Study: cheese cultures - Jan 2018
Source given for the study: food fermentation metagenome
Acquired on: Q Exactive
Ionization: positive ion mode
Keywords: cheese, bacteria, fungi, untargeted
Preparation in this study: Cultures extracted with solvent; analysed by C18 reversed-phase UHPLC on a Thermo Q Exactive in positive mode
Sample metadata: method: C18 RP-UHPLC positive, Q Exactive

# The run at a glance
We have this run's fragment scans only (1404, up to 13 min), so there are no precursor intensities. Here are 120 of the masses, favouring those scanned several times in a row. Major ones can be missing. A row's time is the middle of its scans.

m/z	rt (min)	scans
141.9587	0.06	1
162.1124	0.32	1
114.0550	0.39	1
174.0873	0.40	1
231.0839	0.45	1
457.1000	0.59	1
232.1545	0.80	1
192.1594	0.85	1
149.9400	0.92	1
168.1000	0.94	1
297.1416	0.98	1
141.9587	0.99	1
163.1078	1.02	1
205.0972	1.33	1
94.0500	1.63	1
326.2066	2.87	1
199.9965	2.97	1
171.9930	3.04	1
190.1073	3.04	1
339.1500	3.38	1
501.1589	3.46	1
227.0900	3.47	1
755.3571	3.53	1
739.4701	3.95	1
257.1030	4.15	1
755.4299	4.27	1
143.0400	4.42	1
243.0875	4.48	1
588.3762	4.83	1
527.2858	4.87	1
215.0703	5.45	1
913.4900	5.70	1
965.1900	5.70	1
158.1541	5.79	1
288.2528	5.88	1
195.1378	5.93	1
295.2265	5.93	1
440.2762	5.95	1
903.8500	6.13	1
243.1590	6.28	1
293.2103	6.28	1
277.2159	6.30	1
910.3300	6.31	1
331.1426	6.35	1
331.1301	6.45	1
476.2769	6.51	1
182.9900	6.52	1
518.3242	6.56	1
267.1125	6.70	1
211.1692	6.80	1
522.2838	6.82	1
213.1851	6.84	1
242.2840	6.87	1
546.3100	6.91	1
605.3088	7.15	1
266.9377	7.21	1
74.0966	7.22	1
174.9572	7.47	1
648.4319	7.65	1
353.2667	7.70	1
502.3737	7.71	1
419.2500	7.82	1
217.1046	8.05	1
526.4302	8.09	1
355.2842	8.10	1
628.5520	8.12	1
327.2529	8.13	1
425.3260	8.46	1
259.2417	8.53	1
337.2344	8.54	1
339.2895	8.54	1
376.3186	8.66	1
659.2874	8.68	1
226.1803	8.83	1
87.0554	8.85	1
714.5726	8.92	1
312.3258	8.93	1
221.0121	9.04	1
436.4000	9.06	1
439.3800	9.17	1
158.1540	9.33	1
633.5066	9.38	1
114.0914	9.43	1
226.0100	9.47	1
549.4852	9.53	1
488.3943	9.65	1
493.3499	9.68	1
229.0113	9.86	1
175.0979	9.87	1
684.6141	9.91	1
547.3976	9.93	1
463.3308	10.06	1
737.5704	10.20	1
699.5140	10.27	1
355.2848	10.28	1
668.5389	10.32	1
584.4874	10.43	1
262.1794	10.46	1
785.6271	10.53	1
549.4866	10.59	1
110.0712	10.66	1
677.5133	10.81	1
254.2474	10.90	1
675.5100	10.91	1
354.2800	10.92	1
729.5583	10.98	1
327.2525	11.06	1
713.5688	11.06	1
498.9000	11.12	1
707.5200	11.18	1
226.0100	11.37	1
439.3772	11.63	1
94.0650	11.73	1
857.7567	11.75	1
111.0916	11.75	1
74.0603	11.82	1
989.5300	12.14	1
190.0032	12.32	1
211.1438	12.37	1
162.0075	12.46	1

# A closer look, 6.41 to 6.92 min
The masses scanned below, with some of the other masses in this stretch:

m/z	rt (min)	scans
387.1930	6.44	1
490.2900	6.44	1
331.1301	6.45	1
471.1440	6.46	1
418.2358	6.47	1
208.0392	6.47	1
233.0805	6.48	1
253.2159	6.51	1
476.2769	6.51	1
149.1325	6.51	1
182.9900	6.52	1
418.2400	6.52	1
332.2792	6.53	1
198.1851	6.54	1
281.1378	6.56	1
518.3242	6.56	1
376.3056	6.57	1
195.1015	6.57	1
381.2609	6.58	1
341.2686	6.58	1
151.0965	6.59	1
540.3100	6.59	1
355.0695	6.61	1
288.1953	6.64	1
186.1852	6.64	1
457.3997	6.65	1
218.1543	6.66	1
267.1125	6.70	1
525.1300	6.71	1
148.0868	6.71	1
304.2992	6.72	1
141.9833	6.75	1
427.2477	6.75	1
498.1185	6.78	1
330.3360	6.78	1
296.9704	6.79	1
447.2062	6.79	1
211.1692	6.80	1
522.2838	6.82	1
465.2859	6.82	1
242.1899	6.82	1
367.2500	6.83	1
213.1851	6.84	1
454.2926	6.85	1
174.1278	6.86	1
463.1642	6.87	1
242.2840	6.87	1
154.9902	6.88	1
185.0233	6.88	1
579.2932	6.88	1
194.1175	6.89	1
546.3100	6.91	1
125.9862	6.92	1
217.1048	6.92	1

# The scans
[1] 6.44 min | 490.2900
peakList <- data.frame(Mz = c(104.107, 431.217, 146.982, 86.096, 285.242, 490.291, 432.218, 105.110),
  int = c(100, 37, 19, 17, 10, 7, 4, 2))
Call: LPC 14:0, C22H46NO7P, [M+Na]+ (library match).
Annotated peaks:
  490.291 C22H46NNaO7P+ precursor
  431.217 C19H37NaO7P+
  285.242 C17H33O3+
  146.982 C2H5NaO4P+
  104.107 C5H14NO+
  86.096 C5H12N+

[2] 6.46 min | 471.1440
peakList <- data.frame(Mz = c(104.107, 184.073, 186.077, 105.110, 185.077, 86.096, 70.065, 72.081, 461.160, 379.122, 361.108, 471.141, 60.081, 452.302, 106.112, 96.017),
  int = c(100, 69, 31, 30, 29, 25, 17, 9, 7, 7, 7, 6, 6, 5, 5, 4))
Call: Small ions: 104.107 C5H14NO+, 86.096 C5H12N+, 72.081 C4H10N+, 70.065 C4H8N+, 60.081 C3H10N+. No formula scored well. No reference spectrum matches.

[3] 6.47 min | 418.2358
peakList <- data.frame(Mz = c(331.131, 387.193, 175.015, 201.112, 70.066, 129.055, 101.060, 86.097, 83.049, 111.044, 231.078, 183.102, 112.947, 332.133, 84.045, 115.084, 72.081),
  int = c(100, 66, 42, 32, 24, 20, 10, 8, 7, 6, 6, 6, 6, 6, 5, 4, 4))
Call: Mass differences fit CH5N to 387.193. Small ions: 129.055 C6H9O3+, 101.060 C5H9O2+, 86.097 C5H12N+, 84.045 C4H6NO+, 83.049 C5H7O+, 70.066 C4H8N+. Formula candidates: C20H37NO6P+ 0.49. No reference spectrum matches.

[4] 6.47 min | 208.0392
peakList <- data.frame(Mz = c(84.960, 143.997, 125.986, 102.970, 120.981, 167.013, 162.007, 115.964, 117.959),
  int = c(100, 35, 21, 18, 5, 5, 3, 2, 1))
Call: Probably not a sample metabolite as such: calcium adduct ion, CaC7H10N3O2+.

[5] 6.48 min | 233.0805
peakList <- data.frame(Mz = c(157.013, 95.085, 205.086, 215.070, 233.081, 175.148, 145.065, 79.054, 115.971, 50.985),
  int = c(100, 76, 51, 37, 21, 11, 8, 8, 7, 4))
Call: Composition C13H13O4+; not identified further.

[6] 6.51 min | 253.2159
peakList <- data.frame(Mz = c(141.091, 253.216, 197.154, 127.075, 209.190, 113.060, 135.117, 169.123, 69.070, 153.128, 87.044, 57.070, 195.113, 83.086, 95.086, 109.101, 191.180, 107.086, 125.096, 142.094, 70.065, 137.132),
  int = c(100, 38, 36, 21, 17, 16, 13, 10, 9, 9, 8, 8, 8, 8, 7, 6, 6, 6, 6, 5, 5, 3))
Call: Composition C16H29O2+; not identified further.
Annotated peaks:
  253.216 C16H29O2+ precursor
  209.190 C14H25O+
  197.154 C12H21O2+
  191.180 C14H23+
  169.123 C10H17O2+
  153.128 C10H17O+
  141.091 C8H13O2+
  135.117 C10H15+
  127.075 C7H11O2+
  125.096 C8H13O+
  113.060 C6H9O2+
  109.101 C8H13+
  107.086 C8H11+
  95.086 C7H11+
  87.044 C4H7O2+
  83.086 C6H11+
  69.070 C5H9+
  57.070 C4H9+

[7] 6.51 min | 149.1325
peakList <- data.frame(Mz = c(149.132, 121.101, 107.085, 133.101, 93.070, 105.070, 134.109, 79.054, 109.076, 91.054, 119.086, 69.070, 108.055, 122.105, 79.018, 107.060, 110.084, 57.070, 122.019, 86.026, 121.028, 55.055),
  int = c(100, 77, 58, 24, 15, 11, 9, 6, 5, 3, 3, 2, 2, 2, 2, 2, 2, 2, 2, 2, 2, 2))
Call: Composition C11H17+; not identified further.
Annotated peaks:
  149.132 C11H17+ precursor
  134.109 C10H14+•
  133.101 C10H13+
  121.101 C9H13+
  107.085 C8H11+
  105.070 C8H9+
  93.070 C7H9+
  79.054 C6H7+

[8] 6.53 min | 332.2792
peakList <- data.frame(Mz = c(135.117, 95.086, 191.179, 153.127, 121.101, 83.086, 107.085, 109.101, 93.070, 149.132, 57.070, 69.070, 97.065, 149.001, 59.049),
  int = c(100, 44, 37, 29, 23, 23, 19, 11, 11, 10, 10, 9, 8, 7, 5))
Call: Composition C18H38NO4+; not identified further.
Annotated peaks:
  153.127 C10H17O+
  149.132 C11H17+
  135.117 C10H15+
  121.101 C9H13+
  109.101 C8H13+
  107.085 C8H11+
  97.065 C6H9O+
  95.086 C7H11+
  93.070 C7H9+
  83.086 C6H11+
  69.070 C5H9+
  59.049 C3H7O+
  57.070 C4H9+

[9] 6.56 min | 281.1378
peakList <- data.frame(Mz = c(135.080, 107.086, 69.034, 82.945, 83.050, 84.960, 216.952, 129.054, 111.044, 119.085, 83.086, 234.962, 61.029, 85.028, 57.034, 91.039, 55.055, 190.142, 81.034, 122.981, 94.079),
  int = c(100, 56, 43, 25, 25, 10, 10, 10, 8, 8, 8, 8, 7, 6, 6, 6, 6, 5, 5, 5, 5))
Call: Composition C15H21O5+; not identified further.
Annotated peaks:
  135.080 C9H11O+
  129.054 C6H9O3+
  119.085 C9H11+
  111.044 C6H7O2+
  107.086 C8H11+
  91.039 C3H7O3+
  85.028 C4H5O2+
  83.086 C6H11+
  83.050 C5H7O+
  81.034 C5H5O+
  69.034 C4H5O+
  61.029 C2H5O2+
  57.034 C3H5O+
  55.055 C4H7+
Candidates for C15H22O6 [M+H-H2O]+, with the chance of each:
  Cc1ccc(C2OC(CO)C(O)C(C(O)CO)O2)cc1C: 0.27
  Cc1ccc(C2OCC(O)C(C(O)C(O)CO)O2)cc1C: 0.09
  Cc1ccc(C2OCC(O)C(C(O)C(O)CO)O2)c(C)c1: 0.07
  something else: 0.57

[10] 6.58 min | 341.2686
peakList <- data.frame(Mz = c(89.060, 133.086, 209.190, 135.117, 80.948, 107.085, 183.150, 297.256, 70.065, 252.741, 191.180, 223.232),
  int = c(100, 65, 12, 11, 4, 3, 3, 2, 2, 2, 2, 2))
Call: C20H37O4+; most likely C20H36O4 as [M+H]+. No structure assigned.
Annotated peaks:
  209.190 C14H25O+
  135.117 C10H15+

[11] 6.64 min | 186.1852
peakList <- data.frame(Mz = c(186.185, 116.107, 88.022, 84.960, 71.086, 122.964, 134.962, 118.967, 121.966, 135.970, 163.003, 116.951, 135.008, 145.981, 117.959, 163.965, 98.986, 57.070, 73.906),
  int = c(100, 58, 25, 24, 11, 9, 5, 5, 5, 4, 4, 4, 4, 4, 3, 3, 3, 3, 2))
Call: C11H24NO+; most likely C11H23NO as [M+H]+. No structure assigned.
Annotated peaks:
  186.185 C11H24NO+ precursor
  116.107 C6H14NO+
  71.086 C5H11+
  57.070 C4H9+
Candidates for C11H23NO [M+H]+, with the chance of each:
  CCC(C)CNC(=O)C(C)C(C)C (in silico): 0.10
  3-methyl-N-(2-methylbutyl)pentanamide, CCC(C)CNC(=O)CC(C)CC: 0.08
  N-pentylhexanamide, CCCCCNC(=O)CCCCC: 0.07
  N-[(2S)-2-methylbutyl]hexanamide, CCCCCC(=O)NCC(C)CC: 0.06
  something else: 0.69

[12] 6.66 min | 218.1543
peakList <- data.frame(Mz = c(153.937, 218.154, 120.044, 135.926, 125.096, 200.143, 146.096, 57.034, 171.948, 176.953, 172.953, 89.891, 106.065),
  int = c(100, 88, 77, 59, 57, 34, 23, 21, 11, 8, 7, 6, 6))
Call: Composition C14H20NO+; not identified further.
Annotated peaks:
  218.154 C14H20NO+ precursor
  200.143 C14H18N+
  146.096 C10H12N+
  125.096 C8H13O+
  120.044 C7H6NO+
  106.065 C7H8N+
  57.034 C3H5O+

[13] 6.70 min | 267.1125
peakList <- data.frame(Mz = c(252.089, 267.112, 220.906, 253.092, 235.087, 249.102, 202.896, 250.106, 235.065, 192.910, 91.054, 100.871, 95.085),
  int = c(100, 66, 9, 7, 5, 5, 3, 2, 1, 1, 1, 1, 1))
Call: Tentatively 1,4-bis(methylamino)anthracene-9,10-dione, CNc1ccc(NC)c2c1C(=O)c1ccccc1C2=O (C16H14N2O2, [M+H]+).
Annotated peaks:
  267.112 C16H15N2O2+ precursor
  252.089 C15H12N2O2+•
  249.102 C16H13N2O+
  235.087 C15H11N2O+
Candidates for C16H14N2O2 [M+H]+, with the chance of each:
  1,4-bis(methylamino)anthracene-9,10-dione, CNc1ccc(NC)c2c1C(=O)c1ccccc1C2=O: 0.62
  something else: 0.38

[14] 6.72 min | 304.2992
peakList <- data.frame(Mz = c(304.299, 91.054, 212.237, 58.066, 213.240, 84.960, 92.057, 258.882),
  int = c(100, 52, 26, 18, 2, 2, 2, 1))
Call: Benzododecinium, CCCCCCCCCCCC[N+](C)(C)Cc1ccccc1 or a close isomer (C21H38N, [M]+).
Annotated peaks:
  304.299 C21H38N+ precursor
  212.237 C14H30N+
  91.054 C7H7+
  58.066 C3H8N+

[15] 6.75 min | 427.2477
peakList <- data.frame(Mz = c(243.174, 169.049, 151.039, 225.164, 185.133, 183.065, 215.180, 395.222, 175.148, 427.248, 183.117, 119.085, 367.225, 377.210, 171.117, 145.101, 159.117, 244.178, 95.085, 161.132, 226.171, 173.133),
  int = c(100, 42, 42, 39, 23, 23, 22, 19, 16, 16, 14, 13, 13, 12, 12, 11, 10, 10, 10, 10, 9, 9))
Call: Composition C26H35O5+; not identified further.
Annotated peaks:
  427.248 C26H35O5+ precursor
  395.222 C25H31O4+
  377.210 C25H29O3+
  367.225 C24H31O3+
  243.174 C17H23O+
  225.164 C17H21+
  215.180 C16H23+
  185.133 C14H17+
  183.117 C14H15+
  183.065 C9H11O4+
  175.148 C13H19+
  173.133 C13H17+
  171.117 C13H15+
  169.049 C8H9O4+
  161.132 C12H17+
  159.117 C12H15+
  151.039 C8H7O3+
  145.101 C11H13+
  119.085 C9H11+
  95.085 C7H11+

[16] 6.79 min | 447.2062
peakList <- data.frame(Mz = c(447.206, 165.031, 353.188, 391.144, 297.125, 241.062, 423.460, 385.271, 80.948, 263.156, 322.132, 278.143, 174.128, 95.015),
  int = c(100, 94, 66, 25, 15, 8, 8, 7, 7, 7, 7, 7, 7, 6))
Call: Mass differences fit C4H8 to 391.144. Small ions: 174.128 C12H16N+. No formula scored well. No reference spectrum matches.

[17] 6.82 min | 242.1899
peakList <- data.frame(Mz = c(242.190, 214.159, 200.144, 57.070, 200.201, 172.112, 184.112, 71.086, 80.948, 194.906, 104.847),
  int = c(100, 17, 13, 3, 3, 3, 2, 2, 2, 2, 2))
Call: Composition C17H24N+; not identified further.
Annotated peaks:
  242.190 C17H24N+ precursor
  214.159 C15H20N+
  200.144 C14H18N+
  184.112 C13H14N+
  172.112 C12H14N+
  71.086 C5H11+
  57.070 C4H9+

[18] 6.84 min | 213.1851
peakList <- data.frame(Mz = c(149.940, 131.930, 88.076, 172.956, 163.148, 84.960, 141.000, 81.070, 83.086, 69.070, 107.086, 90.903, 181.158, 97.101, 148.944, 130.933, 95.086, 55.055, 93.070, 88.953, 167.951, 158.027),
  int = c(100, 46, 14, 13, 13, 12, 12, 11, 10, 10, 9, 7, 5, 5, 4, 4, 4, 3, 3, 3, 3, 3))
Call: Composition C13H25O2+; not identified further. Much of the strong signal is not assigned to this ion.

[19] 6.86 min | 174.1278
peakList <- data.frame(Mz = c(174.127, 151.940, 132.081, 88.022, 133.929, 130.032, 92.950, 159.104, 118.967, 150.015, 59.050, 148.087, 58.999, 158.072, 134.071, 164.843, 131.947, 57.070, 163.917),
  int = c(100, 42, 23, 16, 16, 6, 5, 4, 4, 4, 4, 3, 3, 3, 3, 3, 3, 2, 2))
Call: Ion formula probably C12H16N+.

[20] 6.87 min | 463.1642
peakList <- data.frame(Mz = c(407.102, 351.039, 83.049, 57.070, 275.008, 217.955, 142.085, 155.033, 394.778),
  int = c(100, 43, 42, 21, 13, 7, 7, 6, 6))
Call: C20H33O8P2+; most likely C20H32O8P2 as [M+H]+. No structure assigned.
Annotated peaks:
  407.102 C16H25O8P2+
  351.039 C12H17O8P2+
  275.008 C6H13O8P2+
  155.033 C7H7O4+
  83.049 C5H7O+
  57.070 C4H9+
Candidates for C20H32O8P2 [M+H]+, with the chance of each:
  COP1(=O)OCC2(CO1)COP(=O)(Oc1ccc(C(C)(C)C)cc1C(C)(C)C)OC2 (in silico): 0.16
  something else: 0.84

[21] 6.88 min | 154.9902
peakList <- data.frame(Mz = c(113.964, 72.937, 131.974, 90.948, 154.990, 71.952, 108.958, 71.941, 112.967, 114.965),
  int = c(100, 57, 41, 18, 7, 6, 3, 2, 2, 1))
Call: Reads as inorganic or metal-containing ion.

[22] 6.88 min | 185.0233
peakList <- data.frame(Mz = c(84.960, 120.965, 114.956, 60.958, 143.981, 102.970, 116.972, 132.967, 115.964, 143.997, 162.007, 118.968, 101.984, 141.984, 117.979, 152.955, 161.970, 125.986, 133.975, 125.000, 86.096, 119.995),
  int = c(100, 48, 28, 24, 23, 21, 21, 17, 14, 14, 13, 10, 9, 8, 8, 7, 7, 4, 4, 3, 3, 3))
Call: Reads as inorganic or metal-containing ion.

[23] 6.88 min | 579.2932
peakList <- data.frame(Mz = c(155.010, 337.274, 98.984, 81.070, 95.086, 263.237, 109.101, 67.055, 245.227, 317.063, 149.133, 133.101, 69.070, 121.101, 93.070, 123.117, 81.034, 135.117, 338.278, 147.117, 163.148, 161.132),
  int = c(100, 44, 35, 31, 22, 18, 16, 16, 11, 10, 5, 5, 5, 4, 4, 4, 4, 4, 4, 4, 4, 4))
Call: Ion formula probably C27H48O11P+.
Annotated peaks:
  337.274 C21H37O3+
  317.063 C9H18O10P+
  263.237 C18H31O+
  245.227 C18H29+
  155.010 C3H8O5P+
  149.133 C11H17+
  135.117 C10H15+
  133.101 C10H13+
  123.117 C9H15+
  121.101 C9H13+
  109.101 C8H13+
  98.984 H4O4P+
  95.086 C7H11+
  93.070 C7H9+
  81.070 C6H9+
  81.034 C5H5O+
  69.070 C5H9+
  67.055 C5H7+

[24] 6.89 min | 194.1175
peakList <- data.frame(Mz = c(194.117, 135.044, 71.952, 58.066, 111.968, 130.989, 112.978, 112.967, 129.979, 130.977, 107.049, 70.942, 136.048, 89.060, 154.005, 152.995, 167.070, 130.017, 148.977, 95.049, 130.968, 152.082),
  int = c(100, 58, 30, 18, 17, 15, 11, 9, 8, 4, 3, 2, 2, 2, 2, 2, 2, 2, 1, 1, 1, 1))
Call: C11H16NO2+; most likely C11H16NO2 as [M]+. No structure assigned.

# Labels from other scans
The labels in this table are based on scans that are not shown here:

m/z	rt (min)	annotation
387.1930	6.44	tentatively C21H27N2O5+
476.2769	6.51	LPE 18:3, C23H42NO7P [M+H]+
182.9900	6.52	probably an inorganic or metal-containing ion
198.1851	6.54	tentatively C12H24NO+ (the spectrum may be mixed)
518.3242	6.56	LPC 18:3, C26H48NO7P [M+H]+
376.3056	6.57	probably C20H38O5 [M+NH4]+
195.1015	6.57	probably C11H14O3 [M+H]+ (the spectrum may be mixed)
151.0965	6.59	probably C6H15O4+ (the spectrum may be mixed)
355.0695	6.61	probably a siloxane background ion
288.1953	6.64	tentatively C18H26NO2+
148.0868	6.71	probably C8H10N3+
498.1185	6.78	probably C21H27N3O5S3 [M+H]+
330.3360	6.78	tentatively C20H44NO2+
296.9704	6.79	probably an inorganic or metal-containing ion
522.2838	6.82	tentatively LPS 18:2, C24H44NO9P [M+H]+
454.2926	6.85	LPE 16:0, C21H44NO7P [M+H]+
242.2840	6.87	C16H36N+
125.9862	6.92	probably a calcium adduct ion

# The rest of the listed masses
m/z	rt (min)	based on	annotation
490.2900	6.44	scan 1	putatively LPC 14:0, C22H46NO7P [M+Na]+
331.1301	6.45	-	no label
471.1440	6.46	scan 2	no label
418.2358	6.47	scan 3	no label
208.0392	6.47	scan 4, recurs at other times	probably a calcium adduct ion (perhaps background, or a peak's tail)
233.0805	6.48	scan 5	probably C13H13O4+
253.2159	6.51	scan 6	C16H29O2+
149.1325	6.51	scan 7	C11H17+
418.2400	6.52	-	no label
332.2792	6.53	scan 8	C18H38NO4+
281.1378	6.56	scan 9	C15H21O5+
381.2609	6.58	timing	probably [M+Na]+ of the molecule that gives 376.3056 (C20H38O5)
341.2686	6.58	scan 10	probably C20H36O4 [M+H]+
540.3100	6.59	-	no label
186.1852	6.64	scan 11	probably C11H23NO [M+H]+
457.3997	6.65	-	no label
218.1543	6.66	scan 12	C14H20NO+
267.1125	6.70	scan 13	tentatively 1,4-bis(methylamino)anthracene-9,10-dione, C16H14N2O2 [M+H]+, usually a lab contaminant
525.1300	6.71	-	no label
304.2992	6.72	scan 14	Benzododecinium or an isomer, C21H38N [M]+, usually a lab contaminant
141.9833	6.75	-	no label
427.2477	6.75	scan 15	C26H35O5+
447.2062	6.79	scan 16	no label
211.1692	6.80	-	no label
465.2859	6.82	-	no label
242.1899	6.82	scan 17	C17H24N+
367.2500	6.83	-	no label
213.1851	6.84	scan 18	probably C13H25O2+ (the spectrum may be mixed)
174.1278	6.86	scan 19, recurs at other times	tentatively C12H16N+ (perhaps background, or a peak's tail)
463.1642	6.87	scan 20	probably C20H32O8P2 [M+H]+
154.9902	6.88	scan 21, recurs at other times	probably an inorganic or metal-containing ion (perhaps background, or a peak's tail)
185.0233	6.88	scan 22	probably an inorganic or metal-containing ion
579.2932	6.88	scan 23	tentatively C27H48O11P+
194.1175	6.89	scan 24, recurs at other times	probably C11H16NO2 [M]+ (perhaps background, or a peak's tail)
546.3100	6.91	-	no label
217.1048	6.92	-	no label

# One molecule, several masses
- At 6.57 min, 2 masses probably come from one molecule, C20H38O5: 376.3056 [M+NH4]+ and 381.2609 [M+Na]+.